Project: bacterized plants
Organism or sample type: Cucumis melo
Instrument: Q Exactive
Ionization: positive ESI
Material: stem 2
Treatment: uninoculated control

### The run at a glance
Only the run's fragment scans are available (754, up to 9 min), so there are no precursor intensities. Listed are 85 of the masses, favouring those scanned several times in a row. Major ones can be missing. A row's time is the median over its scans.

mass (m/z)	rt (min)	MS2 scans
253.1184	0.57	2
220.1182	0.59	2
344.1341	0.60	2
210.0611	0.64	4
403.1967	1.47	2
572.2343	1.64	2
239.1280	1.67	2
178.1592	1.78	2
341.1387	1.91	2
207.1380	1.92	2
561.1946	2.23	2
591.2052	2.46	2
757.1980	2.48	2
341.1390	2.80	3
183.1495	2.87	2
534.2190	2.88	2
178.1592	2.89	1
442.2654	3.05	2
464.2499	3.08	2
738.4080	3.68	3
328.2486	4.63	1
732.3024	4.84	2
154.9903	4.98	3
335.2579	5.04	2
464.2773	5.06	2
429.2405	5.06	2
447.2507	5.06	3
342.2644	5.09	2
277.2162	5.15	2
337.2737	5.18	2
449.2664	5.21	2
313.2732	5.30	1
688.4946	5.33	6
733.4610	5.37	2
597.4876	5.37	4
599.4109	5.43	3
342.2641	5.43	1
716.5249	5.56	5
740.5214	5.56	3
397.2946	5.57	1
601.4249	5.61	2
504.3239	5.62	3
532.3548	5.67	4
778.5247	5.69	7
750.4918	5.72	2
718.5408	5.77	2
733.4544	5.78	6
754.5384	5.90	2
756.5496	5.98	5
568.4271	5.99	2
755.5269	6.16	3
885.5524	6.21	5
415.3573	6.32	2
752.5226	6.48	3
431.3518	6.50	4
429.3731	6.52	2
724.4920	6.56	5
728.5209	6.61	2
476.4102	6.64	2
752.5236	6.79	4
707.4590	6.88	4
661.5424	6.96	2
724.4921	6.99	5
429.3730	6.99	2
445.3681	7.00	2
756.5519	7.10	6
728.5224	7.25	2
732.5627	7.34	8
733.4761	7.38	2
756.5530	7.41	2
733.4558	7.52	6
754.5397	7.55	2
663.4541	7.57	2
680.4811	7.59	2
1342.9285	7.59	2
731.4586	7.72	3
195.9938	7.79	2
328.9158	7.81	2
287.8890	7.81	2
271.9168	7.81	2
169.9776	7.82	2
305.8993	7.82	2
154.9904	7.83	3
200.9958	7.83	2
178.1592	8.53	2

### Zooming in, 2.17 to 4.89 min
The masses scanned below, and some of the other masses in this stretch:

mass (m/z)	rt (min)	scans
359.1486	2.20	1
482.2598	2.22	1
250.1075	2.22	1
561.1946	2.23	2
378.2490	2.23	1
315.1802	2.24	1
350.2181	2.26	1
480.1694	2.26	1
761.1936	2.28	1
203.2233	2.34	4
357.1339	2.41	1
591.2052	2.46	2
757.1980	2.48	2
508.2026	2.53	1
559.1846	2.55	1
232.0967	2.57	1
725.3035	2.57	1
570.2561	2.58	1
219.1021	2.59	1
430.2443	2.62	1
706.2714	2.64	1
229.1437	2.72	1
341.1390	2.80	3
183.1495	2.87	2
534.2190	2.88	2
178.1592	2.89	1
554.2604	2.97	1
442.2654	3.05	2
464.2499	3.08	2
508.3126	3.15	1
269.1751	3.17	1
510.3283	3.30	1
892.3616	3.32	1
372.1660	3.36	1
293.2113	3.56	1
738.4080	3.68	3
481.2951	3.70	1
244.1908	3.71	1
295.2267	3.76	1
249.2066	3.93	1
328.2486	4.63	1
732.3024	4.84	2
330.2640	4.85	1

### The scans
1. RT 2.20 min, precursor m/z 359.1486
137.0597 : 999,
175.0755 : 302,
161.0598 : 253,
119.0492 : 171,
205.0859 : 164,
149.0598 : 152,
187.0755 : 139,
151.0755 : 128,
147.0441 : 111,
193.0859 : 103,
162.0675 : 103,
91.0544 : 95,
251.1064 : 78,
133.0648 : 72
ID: The ion is C20H23O6+.
Peaks:
- m/z 91.0544 C7H7+
- m/z 119.0492 C8H7O+
- m/z 133.0648 C9H9O+
- m/z 137.0597 C8H9O2+
- m/z 147.0441 C9H7O2+
- m/z 149.0598 C9H9O2+
- m/z 151.0755 C9H11O2+
- m/z 161.0598 C10H9O2+
- m/z 162.0675 C10H10O2+•
- m/z 175.0755 C11H11O2+
- m/z 187.0755 C12H11O2+
- m/z 193.0859 C11H13O3+
- m/z 205.0859 C12H13O3+
- m/z 251.1064 C17H15O2+

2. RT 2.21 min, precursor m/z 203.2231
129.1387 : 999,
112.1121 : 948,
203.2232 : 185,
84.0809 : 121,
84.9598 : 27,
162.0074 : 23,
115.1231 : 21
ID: Best structure, with high confidence: Spermine, NCCCNCCCCNCCCN (C10H26N4, [M+H]+). Class: Organonitrogen compounds.
Peaks:
- m/z 84.0809 C5H10N+
- m/z 129.1387 C7H17N2+ loss of C3H10N2
- m/z 203.2232 C10H27N4+ (precursor)
Possible structures for C10H26N4 [M+H]+ (probability):
- Spermine, NCCCNCCCCNCCCN, p=92%
- other, p=8%

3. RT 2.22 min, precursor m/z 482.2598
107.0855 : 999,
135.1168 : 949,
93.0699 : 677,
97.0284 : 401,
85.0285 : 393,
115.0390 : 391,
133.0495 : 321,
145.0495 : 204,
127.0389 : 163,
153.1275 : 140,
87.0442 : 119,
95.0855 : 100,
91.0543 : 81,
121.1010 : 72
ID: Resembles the [M+NH4]+ spectrum of [(1S,5R)-6,6-Dimethylbicyclo[3.1.1]hept-2-en-2-yl]methyl 6-O-alpha-L-arabinopyranosyl-beta-D-glucopyranoside (CC1(C)C2CC=C(COC3OC(COC4OCC(O)C(O)C4O)C(O)C(O)C3O)C1C2, m/z 464.2490); the precursor differs by +H2O. Ion formula C21H40NO11+. Treat the relationship as a lead only.
Peaks:
- m/z 85.0285 C4H5O2+
- m/z 87.0442 C4H7O2+
- m/z 91.0543 C7H7+
- m/z 93.0699 C7H9+
- m/z 97.0284 C5H5O2+
- m/z 107.0855 C8H11+
- m/z 115.0390 C5H7O3+
- m/z 127.0389 C6H7O3+
- m/z 133.0495 C5H9O4+
- m/z 135.1168 C10H15+
- m/z 145.0495 C6H9O4+
- m/z 153.1275 C10H17O+

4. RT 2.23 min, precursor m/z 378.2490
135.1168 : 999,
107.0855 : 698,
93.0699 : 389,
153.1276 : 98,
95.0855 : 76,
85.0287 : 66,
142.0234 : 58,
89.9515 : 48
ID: Likely formula C18H32O7 ([M+NH4]+, ion C18H36NO7+).
Peaks:
- m/z 85.0287 C4H5O2+
- m/z 93.0699 C7H9+
- m/z 95.0855 C7H11+
- m/z 107.0855 C8H11+
- m/z 135.1168 C10H15+
- m/z 153.1276 C10H17O+

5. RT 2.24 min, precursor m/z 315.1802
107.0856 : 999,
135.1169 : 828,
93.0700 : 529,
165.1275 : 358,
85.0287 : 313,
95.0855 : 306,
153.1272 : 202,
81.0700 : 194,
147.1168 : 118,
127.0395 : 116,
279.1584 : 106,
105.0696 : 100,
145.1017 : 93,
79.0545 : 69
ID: The ion is C16H27O6+.
Peaks:
- m/z 79.0545 C6H7+
- m/z 81.0700 C6H9+
- m/z 85.0287 C4H5O2+
- m/z 93.0700 C7H9+
- m/z 95.0855 C7H11+
- m/z 105.0696 C8H9+
- m/z 107.0856 C8H11+
- m/z 127.0395 C6H7O3+
- m/z 135.1169 C10H15+
- m/z 145.1017 C11H13+
- m/z 147.1168 C11H15+
- m/z 153.1272 C10H17O+
- m/z 165.1275 C11H17O+
- m/z 279.1584 C16H23O4+ loss of 2 H2O

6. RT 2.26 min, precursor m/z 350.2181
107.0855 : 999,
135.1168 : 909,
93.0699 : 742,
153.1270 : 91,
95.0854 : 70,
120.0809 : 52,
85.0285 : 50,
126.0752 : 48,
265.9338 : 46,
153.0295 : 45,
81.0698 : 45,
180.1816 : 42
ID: Likely formula C16H28O7 ([M+NH4]+, ion C16H32NO7+). Class: Prenol lipids.
Peaks:
- m/z 81.0698 C6H9+
- m/z 85.0285 C4H5O2+
- m/z 93.0699 C7H9+
- m/z 95.0854 C7H11+
- m/z 107.0855 C8H11+
- m/z 135.1168 C10H15+
- m/z 153.1270 C10H17O+
Possible structures for C16H28O7 [M+NH4]+ (probability):
- CC(C)C1(OC2OC(CO)C(O)C(O)C2O)CC=C(CO)CC1, p=5%
- CC(C)=CCC(O)C(C)=CCOC1OC(CO)C(O)C(O)C1O, p=5%
- other, p=90%

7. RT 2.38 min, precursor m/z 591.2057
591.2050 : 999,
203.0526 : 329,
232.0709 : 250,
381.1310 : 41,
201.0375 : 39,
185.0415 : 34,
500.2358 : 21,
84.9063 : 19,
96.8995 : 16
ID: Likely formula C27H36O13 ([M+Na]+, ion C27H36NaO13+).
Peaks:
- m/z 185.0415 C6H10NaO5+
- m/z 201.0375 C6H10NaO6+
- m/z 203.0526 C6H12NaO6+
- m/z 232.0709 C11H13NaO4+•
- m/z 381.1310 C20H22NaO6+
- m/z 591.2050 C27H36NaO13+ (precursor)
Possible structures for C27H36O13 [M+Na]+ (probability):
- Guaiacylglycerol beta-sinapyl ether 7-O-glucoside, COc1cc(C(OC2OC(CO)C(O)C(O)C2O)C(CO)Oc2c(OC)cc(C=CCO)cc2OC)ccc1O, p=46%
- COc1cc(C=CCO)ccc1OC(CO)C(OC1OC(CO)C(O)C(O)C1O)c1cc(OC)c(O)c(OC)c1, p=13%
- Citrusin B, COc1cc(C(O)C(CO)Oc2c(OC)cc(C=CCO)cc2OC)ccc1OC1OC(CO)C(O)C(O)C1O, p=6%
- other, p=35%

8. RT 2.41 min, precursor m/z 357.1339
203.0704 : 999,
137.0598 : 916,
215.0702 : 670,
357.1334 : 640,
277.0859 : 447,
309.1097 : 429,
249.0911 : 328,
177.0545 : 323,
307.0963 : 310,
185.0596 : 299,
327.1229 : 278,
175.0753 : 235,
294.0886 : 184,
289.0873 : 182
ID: The ion is C20H21O6+.
Peaks:
- m/z 137.0598 C8H9O2+
- m/z 175.0753 C11H11O2+
- m/z 177.0545 C10H9O3+
- m/z 185.0596 C12H9O2+
- m/z 203.0704 C12H11O3+
- m/z 215.0702 C13H11O3+
- m/z 249.0911 C17H13O2+
- m/z 277.0859 C18H13O3+
- m/z 294.0886 C18H14O4+•
- m/z 307.0963 C19H15O4+
- m/z 327.1229 C19H19O5+ loss of CH2O
- m/z 357.1334 C20H21O6+ (precursor)
Possible structures (probability):
- Balanophonin, COc1cc(C2Oc3c(OC)cc(C=CC=O)cc3C2CO)ccc1O as [M+H]+, p=17%
- Erythro-Guaiacylglycerol-beta-coniferyl aldehyde ether, COc1cc(C(O)C(CO)Oc2ccc(C=CC=O)cc2OC)ccc1O as [M+H-H2O]+, p=4%
- Pluviatilol, COc1cc(C2OCC3C(c4ccc5c(c4)OCO5)OCC23)ccc1O as [M+H]+, p=3%
- other, p=76%

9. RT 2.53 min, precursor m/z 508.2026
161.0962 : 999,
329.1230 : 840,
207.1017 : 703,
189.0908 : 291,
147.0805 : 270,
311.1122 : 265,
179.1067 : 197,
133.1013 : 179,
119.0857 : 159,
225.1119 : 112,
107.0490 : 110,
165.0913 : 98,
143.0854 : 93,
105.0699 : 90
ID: Likely formula C21H30O13 ([M+NH4]+, ion C21H34NO13+).
Peaks:
- m/z 105.0699 C8H9+
- m/z 107.0490 C7H7O+
- m/z 119.0857 C9H11+
- m/z 133.1013 C10H13+
- m/z 143.0854 C11H11+
- m/z 147.0805 C10H11O+
- m/z 161.0962 C11H13O+
- m/z 165.0913 C10H13O2+
- m/z 179.1067 C11H15O2+
- m/z 189.0908 C12H13O2+
- m/z 207.1017 C12H15O3+
- m/z 225.1119 C12H17O4+
- m/z 311.1122 C15H19O7+
- m/z 329.1230 C15H21O8+

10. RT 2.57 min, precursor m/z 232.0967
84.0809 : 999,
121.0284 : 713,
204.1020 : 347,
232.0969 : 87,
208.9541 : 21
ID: The ion is C13H14NO3+.
Peaks:
- m/z 84.0809 C5H10N+
- m/z 121.0284 C7H5O2+
- m/z 204.1020 C12H14NO2+ loss of CO
- m/z 232.0969 C13H14NO3+ (precursor)
Possible structures for C13H15NO4 [M+H-H2O]+ (probability):
- 1-[(2-hydroxybenzoyl)amino]cyclopentane-1-carboxylic acid, O=C(NC1(C(=O)O)CCCC1)c1ccccc1O, p=26%
- other, p=74%

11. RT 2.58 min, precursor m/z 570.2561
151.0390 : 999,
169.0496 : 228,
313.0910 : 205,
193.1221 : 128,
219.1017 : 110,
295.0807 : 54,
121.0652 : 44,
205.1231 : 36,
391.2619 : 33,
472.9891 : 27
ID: Likely formula C27H36O12 ([M+NH4]+, ion C27H40NO12+). Class: Tannins.
Peaks:
- m/z 121.0652 C8H9O+
- m/z 151.0390 C8H7O3+
- m/z 169.0496 C8H9O4+
- m/z 193.1221 C12H17O2+
- m/z 219.1017 C13H15O3+
- m/z 295.0807 C14H15O7+
- m/z 313.0910 C14H17O8+
Possible structures for C27H36O12 [M+NH4]+ (probability):
- COc1cc(C(=O)OCC2OC(OC(C)C=CC3(O)C4(C)COC3(C)CC(=O)C4)C(O)C(O)C2O)ccc1O (in silico), p=20%
- other, p=80%

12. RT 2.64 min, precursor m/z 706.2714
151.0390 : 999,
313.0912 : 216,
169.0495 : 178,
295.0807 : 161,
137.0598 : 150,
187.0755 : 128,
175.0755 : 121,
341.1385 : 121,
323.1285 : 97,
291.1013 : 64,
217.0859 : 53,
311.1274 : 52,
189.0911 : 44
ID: Likely formula C34H40O15 ([M+NH4]+, ion C34H44NO15+). Class: Lignan glycosides.
Peaks:
- m/z 137.0598 C8H9O2+
- m/z 151.0390 C8H7O3+
- m/z 169.0495 C8H9O4+
- m/z 175.0755 C11H11O2+
- m/z 187.0755 C12H11O2+
- m/z 189.0911 C12H13O2+
- m/z 217.0859 C13H13O3+
- m/z 291.1013 C19H15O3+
- m/z 295.0807 C14H15O7+
- m/z 311.1274 C19H19O4+
- m/z 313.0912 C14H17O8+
- m/z 323.1285 C20H19O4+
- m/z 341.1385 C20H21O5+
Possible structures for C34H40O15 [M+NH4]+ (probability):
- COc1cc(C(=O)OCC2OC(Oc3ccc(C4OCC(C(O)c5ccc(O)c(OC)c5)C4CO)cc3OC)C(O)C(O)C2O)ccc1O (in silico), p=9%
- COc1cc(C(=O)OCC2OC(Oc3ccc(C(O)C4COC(c5ccc(O)c(OC)c5)C4CO)cc3OC)C(O)C(O)C2O)ccc1O (in silico), p=7%
- other, p=84%

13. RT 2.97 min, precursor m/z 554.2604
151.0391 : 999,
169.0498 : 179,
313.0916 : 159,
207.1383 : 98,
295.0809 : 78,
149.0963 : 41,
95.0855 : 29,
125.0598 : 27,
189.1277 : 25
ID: Likely formula C27H36O11 ([M+NH4]+, ion C27H40NO11+). Class: Tannins.
Peaks:
- m/z 149.0963 C10H13O+
- m/z 151.0391 C8H7O3+
- m/z 169.0498 C8H9O4+
- m/z 207.1383 C13H19O2+
- m/z 295.0809 C14H15O7+
- m/z 313.0916 C14H17O8+
Possible structures for C27H36O11 [M+NH4]+ (probability):
- COc1cc(C(=O)OCC2OC(OC(C)C=CC3(O)C(C)=CC(=O)CC3(C)C)C(O)C(O)C2O)ccc1O (in silico), p=12%
- COc1cc(C(=O)OCC2OC(OC(C)C=CC3C4(C)COC3(C)CC(=O)C4)C(O)C(O)C2O)ccc1O (in silico), p=3%
- other, p=85%

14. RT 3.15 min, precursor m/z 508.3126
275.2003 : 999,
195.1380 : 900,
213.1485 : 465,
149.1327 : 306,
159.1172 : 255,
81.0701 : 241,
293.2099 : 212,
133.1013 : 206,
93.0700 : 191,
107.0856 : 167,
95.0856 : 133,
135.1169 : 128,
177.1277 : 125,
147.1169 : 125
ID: Likely formula C24H42O10 ([M+NH4]+, ion C24H46NO10+). Class: Fatty Acyls.
Peaks:
- m/z 81.0701 C6H9+
- m/z 93.0700 C7H9+
- m/z 95.0856 C7H11+
- m/z 107.0856 C8H11+
- m/z 133.1013 C10H13+
- m/z 135.1169 C10H15+
- m/z 147.1169 C11H15+
- m/z 149.1327 C11H17+
- m/z 159.1172 C12H15+
- m/z 177.1277 C12H17O+
- m/z 195.1380 C12H19O2+
- m/z 213.1485 C12H21O3+
- m/z 275.2003 C18H27O2+

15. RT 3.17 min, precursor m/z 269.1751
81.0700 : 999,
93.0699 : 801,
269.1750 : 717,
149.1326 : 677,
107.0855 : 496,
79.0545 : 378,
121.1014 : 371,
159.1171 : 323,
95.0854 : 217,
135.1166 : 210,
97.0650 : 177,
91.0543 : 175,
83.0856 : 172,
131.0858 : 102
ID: The ion is C15H25O4+.
Peaks:
- m/z 79.0545 C6H7+
- m/z 81.0700 C6H9+
- m/z 83.0856 C6H11+
- m/z 91.0543 C7H7+
- m/z 93.0699 C7H9+
- m/z 95.0854 C7H11+
- m/z 97.0650 C6H9O+
- m/z 107.0855 C8H11+
- m/z 121.1014 C9H13+
- m/z 131.0858 C10H11+
- m/z 135.1166 C10H15+
- m/z 149.1326 C11H17+
- m/z 159.1171 C12H15+
- m/z 269.1750 C15H25O4+ (precursor)

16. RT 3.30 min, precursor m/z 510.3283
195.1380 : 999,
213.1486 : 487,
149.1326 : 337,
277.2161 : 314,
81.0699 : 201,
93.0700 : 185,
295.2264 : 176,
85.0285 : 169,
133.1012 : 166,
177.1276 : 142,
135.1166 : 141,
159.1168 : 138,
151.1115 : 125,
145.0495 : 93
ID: Likely formula C24H44O10 ([M+NH4]+, ion C24H48NO10+). Class: Fatty Acyls.
Peaks:
- m/z 81.0699 C6H9+
- m/z 85.0285 C4H5O2+
- m/z 93.0700 C7H9+
- m/z 133.1012 C10H13+
- m/z 135.1166 C10H15+
- m/z 145.0495 C6H9O4+
- m/z 149.1326 C11H17+
- m/z 151.1115 C10H15O+
- m/z 159.1168 C12H15+
- m/z 177.1276 C12H17O+
- m/z 195.1380 C12H19O2+
- m/z 213.1486 C12H21O3+
- m/z 277.2161 C18H29O2+

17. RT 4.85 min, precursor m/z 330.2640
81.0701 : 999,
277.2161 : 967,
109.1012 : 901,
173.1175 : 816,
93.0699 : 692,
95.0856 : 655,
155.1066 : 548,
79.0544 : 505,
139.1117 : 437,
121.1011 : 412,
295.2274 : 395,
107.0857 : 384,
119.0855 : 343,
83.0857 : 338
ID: Likely formula C18H32O4 ([M+NH4]+, ion C18H36NO4+).
Peaks:
- m/z 79.0544 C6H7+
- m/z 81.0701 C6H9+
- m/z 83.0857 C6H11+
- m/z 93.0699 C7H9+
- m/z 95.0856 C7H11+
- m/z 107.0857 C8H11+
- m/z 109.1012 C8H13+
- m/z 119.0855 C9H11+
- m/z 121.1011 C9H13+
- m/z 139.1117 C9H15O+
- m/z 155.1066 C9H15O2+
- m/z 173.1175 C9H17O3+
- m/z 277.2161 C18H29O2+ loss of 2 H2O + NH3
- m/z 295.2274 C18H31O3+ loss of H2O + NH3

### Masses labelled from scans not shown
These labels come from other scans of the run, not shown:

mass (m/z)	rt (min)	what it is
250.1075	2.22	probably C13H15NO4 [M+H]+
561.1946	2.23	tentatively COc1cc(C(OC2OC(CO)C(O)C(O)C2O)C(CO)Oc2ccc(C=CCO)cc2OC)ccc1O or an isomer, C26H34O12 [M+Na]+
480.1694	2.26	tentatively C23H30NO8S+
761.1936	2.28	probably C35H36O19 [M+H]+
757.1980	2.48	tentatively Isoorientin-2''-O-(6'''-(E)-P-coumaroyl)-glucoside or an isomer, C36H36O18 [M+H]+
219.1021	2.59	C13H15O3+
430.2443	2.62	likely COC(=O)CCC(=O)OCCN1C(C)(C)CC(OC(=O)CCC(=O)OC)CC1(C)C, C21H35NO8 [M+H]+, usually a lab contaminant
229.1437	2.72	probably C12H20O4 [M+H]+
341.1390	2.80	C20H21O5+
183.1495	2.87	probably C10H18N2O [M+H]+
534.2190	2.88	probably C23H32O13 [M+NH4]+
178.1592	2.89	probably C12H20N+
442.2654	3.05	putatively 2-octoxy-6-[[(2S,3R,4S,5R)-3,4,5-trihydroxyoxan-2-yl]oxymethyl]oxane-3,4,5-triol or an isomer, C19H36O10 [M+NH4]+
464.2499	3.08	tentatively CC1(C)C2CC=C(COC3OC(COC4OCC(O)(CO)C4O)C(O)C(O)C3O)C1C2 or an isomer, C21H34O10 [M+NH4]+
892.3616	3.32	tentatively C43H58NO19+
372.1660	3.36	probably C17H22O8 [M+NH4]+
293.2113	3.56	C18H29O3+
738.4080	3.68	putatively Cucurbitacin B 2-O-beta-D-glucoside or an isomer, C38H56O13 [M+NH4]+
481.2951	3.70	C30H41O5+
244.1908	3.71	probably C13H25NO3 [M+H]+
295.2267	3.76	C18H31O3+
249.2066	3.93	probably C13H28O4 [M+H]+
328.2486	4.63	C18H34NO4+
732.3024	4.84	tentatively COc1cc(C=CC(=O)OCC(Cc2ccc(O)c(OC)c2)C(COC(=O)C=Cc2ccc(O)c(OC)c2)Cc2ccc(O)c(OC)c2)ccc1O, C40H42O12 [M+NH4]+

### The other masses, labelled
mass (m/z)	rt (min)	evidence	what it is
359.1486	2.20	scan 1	C20H23O6+
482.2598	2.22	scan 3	C21H40NO11+
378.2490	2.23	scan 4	probably C18H32O7 [M+NH4]+
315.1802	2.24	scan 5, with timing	probably [M+H-H2O]+ of the molecule that gives 350.2181 (C16H28O7)
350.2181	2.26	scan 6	probably C16H28O7 [M+NH4]+
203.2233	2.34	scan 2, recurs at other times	Spermine, C10H26N4 [M+H]+ (perhaps background, or a peak's tail)
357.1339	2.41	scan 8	C20H21O6+
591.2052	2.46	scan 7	probably C27H36O13 [M+Na]+
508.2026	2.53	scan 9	probably C21H30O13 [M+NH4]+
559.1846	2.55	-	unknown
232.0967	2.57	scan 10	C13H14NO3+
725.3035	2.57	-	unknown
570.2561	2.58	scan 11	probably C27H36O12 [M+NH4]+
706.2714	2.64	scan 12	probably C34H40O15 [M+NH4]+
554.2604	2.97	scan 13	probably C27H36O11 [M+NH4]+
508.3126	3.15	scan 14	probably C24H42O10 [M+NH4]+
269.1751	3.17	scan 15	C15H25O4+
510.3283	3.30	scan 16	probably C24H44O10 [M+NH4]+
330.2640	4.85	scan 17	probably C18H32O4 [M+NH4]+

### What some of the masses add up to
- At 2.26 min, 2 masses probably come from one molecule, C16H28O7: 350.2181 [M+NH4]+ and 315.1802 [M+H-H2O]+.